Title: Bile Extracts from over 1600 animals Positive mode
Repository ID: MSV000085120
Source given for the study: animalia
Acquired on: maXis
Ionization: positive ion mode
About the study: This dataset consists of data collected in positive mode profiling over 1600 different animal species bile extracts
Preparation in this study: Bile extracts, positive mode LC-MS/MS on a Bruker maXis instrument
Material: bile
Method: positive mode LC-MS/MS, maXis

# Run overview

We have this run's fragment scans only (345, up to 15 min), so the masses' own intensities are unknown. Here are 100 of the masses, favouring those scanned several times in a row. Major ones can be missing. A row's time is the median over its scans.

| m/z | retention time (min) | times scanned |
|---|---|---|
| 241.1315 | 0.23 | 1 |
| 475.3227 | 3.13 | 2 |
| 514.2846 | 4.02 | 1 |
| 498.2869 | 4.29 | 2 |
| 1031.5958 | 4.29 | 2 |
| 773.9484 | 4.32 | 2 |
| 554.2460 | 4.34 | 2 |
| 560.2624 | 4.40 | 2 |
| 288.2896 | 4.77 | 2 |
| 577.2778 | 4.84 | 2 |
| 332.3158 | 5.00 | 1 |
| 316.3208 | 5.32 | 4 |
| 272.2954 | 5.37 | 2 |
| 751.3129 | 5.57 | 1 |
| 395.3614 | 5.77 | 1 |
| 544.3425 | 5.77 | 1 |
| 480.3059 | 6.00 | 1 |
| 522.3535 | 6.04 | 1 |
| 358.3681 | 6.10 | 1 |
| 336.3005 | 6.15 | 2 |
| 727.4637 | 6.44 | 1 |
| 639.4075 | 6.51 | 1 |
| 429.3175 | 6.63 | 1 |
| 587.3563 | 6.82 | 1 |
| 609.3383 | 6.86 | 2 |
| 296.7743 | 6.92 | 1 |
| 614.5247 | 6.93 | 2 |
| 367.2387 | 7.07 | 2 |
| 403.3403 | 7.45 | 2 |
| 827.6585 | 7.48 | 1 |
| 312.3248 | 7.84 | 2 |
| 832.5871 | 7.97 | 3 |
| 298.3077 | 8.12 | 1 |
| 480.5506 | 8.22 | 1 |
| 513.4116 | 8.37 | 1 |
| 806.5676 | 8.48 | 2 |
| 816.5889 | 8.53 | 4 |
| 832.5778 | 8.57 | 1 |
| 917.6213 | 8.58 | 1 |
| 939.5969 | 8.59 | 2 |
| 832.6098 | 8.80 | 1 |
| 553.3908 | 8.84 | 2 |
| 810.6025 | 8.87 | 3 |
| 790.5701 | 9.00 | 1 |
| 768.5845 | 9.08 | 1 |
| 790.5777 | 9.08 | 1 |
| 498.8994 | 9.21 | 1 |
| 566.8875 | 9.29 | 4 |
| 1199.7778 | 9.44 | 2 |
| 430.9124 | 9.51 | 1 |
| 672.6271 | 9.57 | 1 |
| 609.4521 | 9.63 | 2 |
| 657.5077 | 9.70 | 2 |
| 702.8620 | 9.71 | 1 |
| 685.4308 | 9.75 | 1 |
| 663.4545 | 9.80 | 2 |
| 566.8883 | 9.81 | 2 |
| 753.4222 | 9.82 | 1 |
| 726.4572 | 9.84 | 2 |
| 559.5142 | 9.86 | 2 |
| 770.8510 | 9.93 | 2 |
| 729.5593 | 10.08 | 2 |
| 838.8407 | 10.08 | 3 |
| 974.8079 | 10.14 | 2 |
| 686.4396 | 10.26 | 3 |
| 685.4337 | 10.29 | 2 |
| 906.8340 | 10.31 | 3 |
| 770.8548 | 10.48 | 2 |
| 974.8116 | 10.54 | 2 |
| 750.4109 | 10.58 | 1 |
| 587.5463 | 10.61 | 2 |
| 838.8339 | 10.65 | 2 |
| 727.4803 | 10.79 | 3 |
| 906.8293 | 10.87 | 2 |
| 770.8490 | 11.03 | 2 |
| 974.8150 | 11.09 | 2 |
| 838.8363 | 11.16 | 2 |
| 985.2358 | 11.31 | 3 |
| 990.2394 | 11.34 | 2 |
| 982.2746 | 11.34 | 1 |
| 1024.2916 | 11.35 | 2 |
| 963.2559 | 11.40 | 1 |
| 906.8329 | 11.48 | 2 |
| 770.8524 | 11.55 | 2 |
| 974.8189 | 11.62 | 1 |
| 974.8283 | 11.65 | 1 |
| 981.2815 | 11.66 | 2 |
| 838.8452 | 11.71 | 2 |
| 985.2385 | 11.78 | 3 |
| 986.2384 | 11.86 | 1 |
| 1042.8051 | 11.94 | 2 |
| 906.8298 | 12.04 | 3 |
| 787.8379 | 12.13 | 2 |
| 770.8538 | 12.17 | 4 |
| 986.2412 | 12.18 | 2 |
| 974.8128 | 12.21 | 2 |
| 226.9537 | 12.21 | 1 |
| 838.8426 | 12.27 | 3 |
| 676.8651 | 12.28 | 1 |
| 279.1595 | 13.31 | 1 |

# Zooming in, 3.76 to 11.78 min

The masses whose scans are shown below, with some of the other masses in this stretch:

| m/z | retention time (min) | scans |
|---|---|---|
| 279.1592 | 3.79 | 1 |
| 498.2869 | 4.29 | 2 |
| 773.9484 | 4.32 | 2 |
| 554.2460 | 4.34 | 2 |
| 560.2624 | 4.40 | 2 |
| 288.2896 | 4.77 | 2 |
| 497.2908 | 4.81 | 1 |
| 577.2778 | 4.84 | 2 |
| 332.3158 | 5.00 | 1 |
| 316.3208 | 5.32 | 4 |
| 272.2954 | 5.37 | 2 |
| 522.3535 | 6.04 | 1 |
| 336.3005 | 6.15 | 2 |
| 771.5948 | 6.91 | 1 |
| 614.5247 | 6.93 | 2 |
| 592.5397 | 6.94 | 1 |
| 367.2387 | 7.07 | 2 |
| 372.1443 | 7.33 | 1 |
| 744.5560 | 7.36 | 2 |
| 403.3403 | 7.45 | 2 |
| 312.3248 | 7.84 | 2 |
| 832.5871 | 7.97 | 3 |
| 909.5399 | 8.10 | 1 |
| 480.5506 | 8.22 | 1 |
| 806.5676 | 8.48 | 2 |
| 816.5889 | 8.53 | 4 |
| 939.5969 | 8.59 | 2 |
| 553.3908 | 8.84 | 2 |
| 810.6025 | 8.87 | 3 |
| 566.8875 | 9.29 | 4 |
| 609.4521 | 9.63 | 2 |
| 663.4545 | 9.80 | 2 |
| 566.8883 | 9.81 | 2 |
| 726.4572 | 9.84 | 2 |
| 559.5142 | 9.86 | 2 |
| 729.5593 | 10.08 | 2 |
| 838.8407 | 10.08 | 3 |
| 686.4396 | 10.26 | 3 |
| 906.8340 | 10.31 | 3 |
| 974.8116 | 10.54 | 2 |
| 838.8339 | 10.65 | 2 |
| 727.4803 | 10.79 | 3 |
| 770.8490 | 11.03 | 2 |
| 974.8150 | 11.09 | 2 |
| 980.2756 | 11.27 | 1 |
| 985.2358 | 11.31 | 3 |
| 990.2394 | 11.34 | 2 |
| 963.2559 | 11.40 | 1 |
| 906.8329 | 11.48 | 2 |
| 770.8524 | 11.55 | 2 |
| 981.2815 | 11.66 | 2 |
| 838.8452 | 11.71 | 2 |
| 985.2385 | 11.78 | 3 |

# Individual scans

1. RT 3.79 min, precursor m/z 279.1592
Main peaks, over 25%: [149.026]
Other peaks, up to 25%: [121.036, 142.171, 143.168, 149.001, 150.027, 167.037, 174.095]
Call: Composition C16H23O4+; not identified further. A better scan would help confirm this. Much of the strong signal is not assigned to this ion.

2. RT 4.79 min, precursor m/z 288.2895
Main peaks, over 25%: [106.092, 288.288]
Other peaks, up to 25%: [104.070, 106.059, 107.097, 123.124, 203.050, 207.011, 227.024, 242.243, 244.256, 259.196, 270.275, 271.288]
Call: Ion formula probably C17H38NO2+. A better scan would help confirm this.

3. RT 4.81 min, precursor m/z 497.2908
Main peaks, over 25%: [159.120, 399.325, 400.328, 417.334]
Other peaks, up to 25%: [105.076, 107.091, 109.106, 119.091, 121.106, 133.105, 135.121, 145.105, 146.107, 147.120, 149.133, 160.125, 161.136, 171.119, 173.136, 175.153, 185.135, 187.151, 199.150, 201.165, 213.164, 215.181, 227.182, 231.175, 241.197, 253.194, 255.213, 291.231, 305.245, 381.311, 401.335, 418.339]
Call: CARP toxin, C27H48O8S, [M+H-2H2O]+, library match (level 2). SMILES CC(CCCC(CO)COS(=O)(=O)O)C1CCC2C3C(O)CC4CC(O)CCC4(C)C3CC(O)C12C. (Lipids and lipid-like molecules / Steroids and steroid derivatives).
Annotated peaks:
417.334 = C27H45O3+ loss of SO3
399.325 = C27H43O2+ loss of H2O4S
305.245 = C20H33O2+
291.231 = C19H31O2+
253.194 = C19H25+
231.175 = C16H23O+
227.182 = C14H27S+
213.164 = C16H21+
199.150 = C12H23S+
187.151 = C11H23S+
185.135 = C11H21S+
173.136 = C10H21S+
171.119 = C10H19S+
161.136 = C9H21S+
159.120 = C9H19S+
149.133 = C11H17+
147.120 = C8H19S+
145.105 = C8H17S+
133.105 = C7H17S+

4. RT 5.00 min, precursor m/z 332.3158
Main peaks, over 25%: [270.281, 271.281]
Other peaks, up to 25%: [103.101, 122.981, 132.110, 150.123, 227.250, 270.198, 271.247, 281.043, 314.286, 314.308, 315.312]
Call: Precursor loses H2O to 314.308. Formula candidates: C19H42NO3+ 0.63. If right, neutral C19H41NO3, [M+H]+. Assuming C19H42NO3+: fragment formulas: 314.308 C19H40NO2+, 270.281 C17H36NO+. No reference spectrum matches.

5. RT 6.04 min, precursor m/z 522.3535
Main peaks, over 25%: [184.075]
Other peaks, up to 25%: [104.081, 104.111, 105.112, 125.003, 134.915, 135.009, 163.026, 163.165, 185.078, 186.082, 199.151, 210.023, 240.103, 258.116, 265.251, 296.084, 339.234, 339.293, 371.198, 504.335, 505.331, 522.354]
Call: Composition C26H53NO7P+; not identified further. Likely class: Glycerophospholipids.
Annotated peaks:
522.354 = precursor
184.075 = C12H10NO+

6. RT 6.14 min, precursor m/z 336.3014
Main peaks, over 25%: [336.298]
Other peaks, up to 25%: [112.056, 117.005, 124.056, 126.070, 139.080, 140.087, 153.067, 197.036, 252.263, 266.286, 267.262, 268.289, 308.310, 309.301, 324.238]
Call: Ion formula probably C20H38N3O+. A better scan would help confirm this.

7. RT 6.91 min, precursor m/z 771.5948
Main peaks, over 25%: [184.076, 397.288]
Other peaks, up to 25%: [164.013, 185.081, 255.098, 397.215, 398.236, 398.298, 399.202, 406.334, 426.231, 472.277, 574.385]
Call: Ion formula probably C41H85N2NaO7P+. Another ion of the same compound would help confirm this.

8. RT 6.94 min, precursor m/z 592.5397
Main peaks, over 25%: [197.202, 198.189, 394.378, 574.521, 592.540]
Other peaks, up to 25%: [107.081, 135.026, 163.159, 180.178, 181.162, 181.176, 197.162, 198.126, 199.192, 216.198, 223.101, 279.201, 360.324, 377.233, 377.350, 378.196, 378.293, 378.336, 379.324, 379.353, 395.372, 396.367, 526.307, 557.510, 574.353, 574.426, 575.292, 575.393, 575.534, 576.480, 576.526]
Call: Ion formula probably C36H70N3O3+.
Annotated peaks:
592.540 = precursor
394.378 = C24H48N3O+
379.353 = C25H47O2+
379.324 = C24H43O3+
378.336 = C24H44NO2+
377.350 = C24H45N2O+
197.202 = C12H25N2+
107.081 = C3H11N2O2+

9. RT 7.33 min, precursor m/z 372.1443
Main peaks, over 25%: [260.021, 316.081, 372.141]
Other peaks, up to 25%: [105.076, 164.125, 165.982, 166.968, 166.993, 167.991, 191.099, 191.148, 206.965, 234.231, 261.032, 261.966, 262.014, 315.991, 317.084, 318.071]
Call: Ion C21H26NOS2+, likely [M+H]+ of C21H25NOS2; structure open.
Annotated peaks:
372.141 = precursor
316.081 = C17H18NOS2+ loss of C4H8
260.021 = C13H10NOS2+
Ranked candidates for C21H25NOS2 [M+H]+:
CC(C)(C)c1cc(Sc2nc3ccccc3s2)cc(C(C)(C)C)c1O (in silico) (0.19)
CC(C)(C)c1cc(Sc2nc3ccccc3s2)c(O)c(C(C)(C)C)c1 (in silico) (0.04)
not listed (0.77)

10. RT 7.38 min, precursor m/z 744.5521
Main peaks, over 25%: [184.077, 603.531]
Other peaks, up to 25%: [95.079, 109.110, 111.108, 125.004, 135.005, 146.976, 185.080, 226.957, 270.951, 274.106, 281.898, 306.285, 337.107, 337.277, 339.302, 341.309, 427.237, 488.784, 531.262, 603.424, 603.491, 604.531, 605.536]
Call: Composition C41H79NO8P+; not identified further. Likely class: Glycerophospholipids.
Annotated peaks:
604.531 = C38H70NO4+
603.531 = C39H71O4+
603.491 = C38H68O3P+
339.302 = C25H39+
184.077 = C12H10NO+

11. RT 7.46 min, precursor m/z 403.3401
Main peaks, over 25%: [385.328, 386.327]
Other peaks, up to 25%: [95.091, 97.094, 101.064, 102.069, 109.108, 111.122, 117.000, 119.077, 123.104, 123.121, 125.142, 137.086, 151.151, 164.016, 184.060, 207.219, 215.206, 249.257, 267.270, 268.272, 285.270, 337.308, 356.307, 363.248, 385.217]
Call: Precursor loses H2O to 385.328. Formula candidates: C23H47O5+ 0.57; C24H43N4O+ 0.11. If right, neutral C23H46O5, [M+H]+. Assuming C23H47O5+: assigned product ions: 385.328 C23H45O4+, 267.270 C18H35O+. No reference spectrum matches.

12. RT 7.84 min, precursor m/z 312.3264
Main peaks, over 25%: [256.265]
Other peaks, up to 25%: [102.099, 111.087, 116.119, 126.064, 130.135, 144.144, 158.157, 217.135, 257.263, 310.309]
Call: Precursor loses C4H8 to 256.265. Formula candidates: C20H42NO+ 0.44. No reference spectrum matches.

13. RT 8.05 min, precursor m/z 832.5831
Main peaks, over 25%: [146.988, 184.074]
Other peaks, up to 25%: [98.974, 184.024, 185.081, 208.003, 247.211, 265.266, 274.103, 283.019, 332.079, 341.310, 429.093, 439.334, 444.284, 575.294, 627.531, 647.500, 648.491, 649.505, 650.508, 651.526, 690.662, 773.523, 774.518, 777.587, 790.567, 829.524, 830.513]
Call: Lipid: PC 40:7 (C48H82NO8P, [M+H]+).

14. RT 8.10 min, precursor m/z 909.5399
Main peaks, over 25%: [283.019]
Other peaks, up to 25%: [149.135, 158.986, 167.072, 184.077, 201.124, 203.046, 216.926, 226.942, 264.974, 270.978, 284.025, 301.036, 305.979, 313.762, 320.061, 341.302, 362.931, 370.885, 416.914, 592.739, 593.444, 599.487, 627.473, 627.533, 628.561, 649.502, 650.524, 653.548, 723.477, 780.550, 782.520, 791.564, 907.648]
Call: A weak lead: PI 38:4, C47H83O13P, [M+Na]+.
Annotated peaks:
341.302 = C21H41O3+

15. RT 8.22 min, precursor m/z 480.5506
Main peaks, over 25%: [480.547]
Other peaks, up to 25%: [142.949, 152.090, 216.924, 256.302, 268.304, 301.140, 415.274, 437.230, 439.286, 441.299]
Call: Ion formula probably C33H70N+. A better scan would help confirm this.

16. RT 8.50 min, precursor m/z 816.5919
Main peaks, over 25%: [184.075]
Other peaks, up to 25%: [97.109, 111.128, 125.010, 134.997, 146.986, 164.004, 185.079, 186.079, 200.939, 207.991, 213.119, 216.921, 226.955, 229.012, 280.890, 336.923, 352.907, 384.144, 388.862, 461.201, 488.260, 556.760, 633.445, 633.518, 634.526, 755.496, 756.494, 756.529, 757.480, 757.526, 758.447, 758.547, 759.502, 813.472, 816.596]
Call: Ion formula probably C46H84NNaO7P+. Another ion of the same compound would help confirm this.
Annotated peaks:
184.075 = C12H10NO+

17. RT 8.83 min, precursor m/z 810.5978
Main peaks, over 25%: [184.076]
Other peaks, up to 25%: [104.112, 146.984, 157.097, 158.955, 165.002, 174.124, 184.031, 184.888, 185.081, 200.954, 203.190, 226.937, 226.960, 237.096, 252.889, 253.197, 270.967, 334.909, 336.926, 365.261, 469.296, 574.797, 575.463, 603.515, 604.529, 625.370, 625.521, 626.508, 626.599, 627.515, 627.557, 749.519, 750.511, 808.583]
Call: Lipid PC 38:4 (C46H84NO8P, [M+H]+); chains and positions are not fixed.
Annotated peaks:
184.076 = C12H10NO+
146.984 = C4H4O4P+

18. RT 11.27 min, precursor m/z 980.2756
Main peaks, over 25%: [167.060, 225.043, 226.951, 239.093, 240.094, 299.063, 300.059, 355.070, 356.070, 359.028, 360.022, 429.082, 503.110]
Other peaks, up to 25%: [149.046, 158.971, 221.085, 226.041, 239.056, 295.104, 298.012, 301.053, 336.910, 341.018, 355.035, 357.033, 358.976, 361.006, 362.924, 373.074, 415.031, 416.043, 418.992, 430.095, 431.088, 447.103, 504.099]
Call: Reads as siloxane background ion. A better scan would help confirm this.

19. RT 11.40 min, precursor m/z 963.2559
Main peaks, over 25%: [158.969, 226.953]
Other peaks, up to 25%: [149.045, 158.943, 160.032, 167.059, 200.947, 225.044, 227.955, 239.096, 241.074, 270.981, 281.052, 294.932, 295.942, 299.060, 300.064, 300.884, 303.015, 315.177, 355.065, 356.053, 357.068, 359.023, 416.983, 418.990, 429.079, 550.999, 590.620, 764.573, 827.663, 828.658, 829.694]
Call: Reads as siloxane background ion. A better scan would help confirm this.

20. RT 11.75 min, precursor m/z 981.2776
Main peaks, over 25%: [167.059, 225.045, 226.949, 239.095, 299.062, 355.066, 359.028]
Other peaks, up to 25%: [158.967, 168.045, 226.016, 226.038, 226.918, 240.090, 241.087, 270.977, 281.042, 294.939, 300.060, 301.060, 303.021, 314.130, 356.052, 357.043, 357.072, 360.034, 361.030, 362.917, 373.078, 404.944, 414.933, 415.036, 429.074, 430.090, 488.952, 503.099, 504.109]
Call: Reads as siloxane background ion. A better scan would help confirm this.

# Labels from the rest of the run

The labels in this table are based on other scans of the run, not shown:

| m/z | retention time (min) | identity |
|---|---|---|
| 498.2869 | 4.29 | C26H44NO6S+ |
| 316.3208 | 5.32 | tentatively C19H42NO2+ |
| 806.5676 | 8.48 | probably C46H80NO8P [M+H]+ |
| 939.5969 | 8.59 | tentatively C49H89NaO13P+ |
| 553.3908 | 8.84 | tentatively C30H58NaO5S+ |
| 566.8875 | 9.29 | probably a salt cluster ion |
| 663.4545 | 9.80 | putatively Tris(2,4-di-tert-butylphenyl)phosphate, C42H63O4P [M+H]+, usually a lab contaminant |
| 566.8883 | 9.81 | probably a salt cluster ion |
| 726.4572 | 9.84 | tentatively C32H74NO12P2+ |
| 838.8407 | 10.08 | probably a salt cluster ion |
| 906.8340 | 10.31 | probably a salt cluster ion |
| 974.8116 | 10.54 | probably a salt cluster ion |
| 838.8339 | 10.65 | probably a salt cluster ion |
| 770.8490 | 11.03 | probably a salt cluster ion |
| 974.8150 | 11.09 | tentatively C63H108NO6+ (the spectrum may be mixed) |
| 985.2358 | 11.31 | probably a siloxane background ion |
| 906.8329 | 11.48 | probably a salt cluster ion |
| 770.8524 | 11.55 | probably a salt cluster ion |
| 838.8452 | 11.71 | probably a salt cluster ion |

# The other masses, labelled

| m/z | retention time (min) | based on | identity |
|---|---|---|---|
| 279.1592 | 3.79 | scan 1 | probably C16H23O4+ (the spectrum may be mixed) |
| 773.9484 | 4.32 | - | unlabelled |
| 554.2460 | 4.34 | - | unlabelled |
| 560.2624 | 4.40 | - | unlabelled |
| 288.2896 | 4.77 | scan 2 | tentatively C17H38NO2+ |
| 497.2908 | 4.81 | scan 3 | putatively CARP toxin, C27H48O8S [M+H-2H2O]+ |
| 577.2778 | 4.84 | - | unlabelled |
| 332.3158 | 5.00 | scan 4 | unlabelled |
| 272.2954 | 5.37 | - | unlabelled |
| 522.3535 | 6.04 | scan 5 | C26H53NO7P+ |
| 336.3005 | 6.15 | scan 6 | tentatively C20H38N3O+ |
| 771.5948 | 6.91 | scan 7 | tentatively C41H85N2NaO7P+ |
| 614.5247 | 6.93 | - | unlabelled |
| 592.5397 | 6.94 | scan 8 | tentatively C36H70N3O3+ |
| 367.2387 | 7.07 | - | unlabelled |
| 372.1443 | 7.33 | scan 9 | probably C21H25NOS2 [M+H]+ |
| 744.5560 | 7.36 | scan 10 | C41H79NO8P+ |
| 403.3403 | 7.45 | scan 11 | unlabelled |
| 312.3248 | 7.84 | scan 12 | unlabelled |
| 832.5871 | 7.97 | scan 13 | PC 40:7, C48H82NO8P [M+H]+ |
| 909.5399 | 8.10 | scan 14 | tentatively PI 38:4, C47H83O13P [M+Na]+ |
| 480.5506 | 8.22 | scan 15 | tentatively C33H70N+ |
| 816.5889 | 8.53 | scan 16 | tentatively C46H84NNaO7P+ |
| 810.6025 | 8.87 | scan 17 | PC 38:4, C46H84NO8P [M+H]+ |
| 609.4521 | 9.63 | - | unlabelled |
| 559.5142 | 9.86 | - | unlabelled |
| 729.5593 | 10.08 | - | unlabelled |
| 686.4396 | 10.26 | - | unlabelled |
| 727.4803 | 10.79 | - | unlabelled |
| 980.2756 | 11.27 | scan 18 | probably a siloxane background ion |
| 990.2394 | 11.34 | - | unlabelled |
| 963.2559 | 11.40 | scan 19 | probably a siloxane background ion |
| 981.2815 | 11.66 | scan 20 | probably a siloxane background ion |
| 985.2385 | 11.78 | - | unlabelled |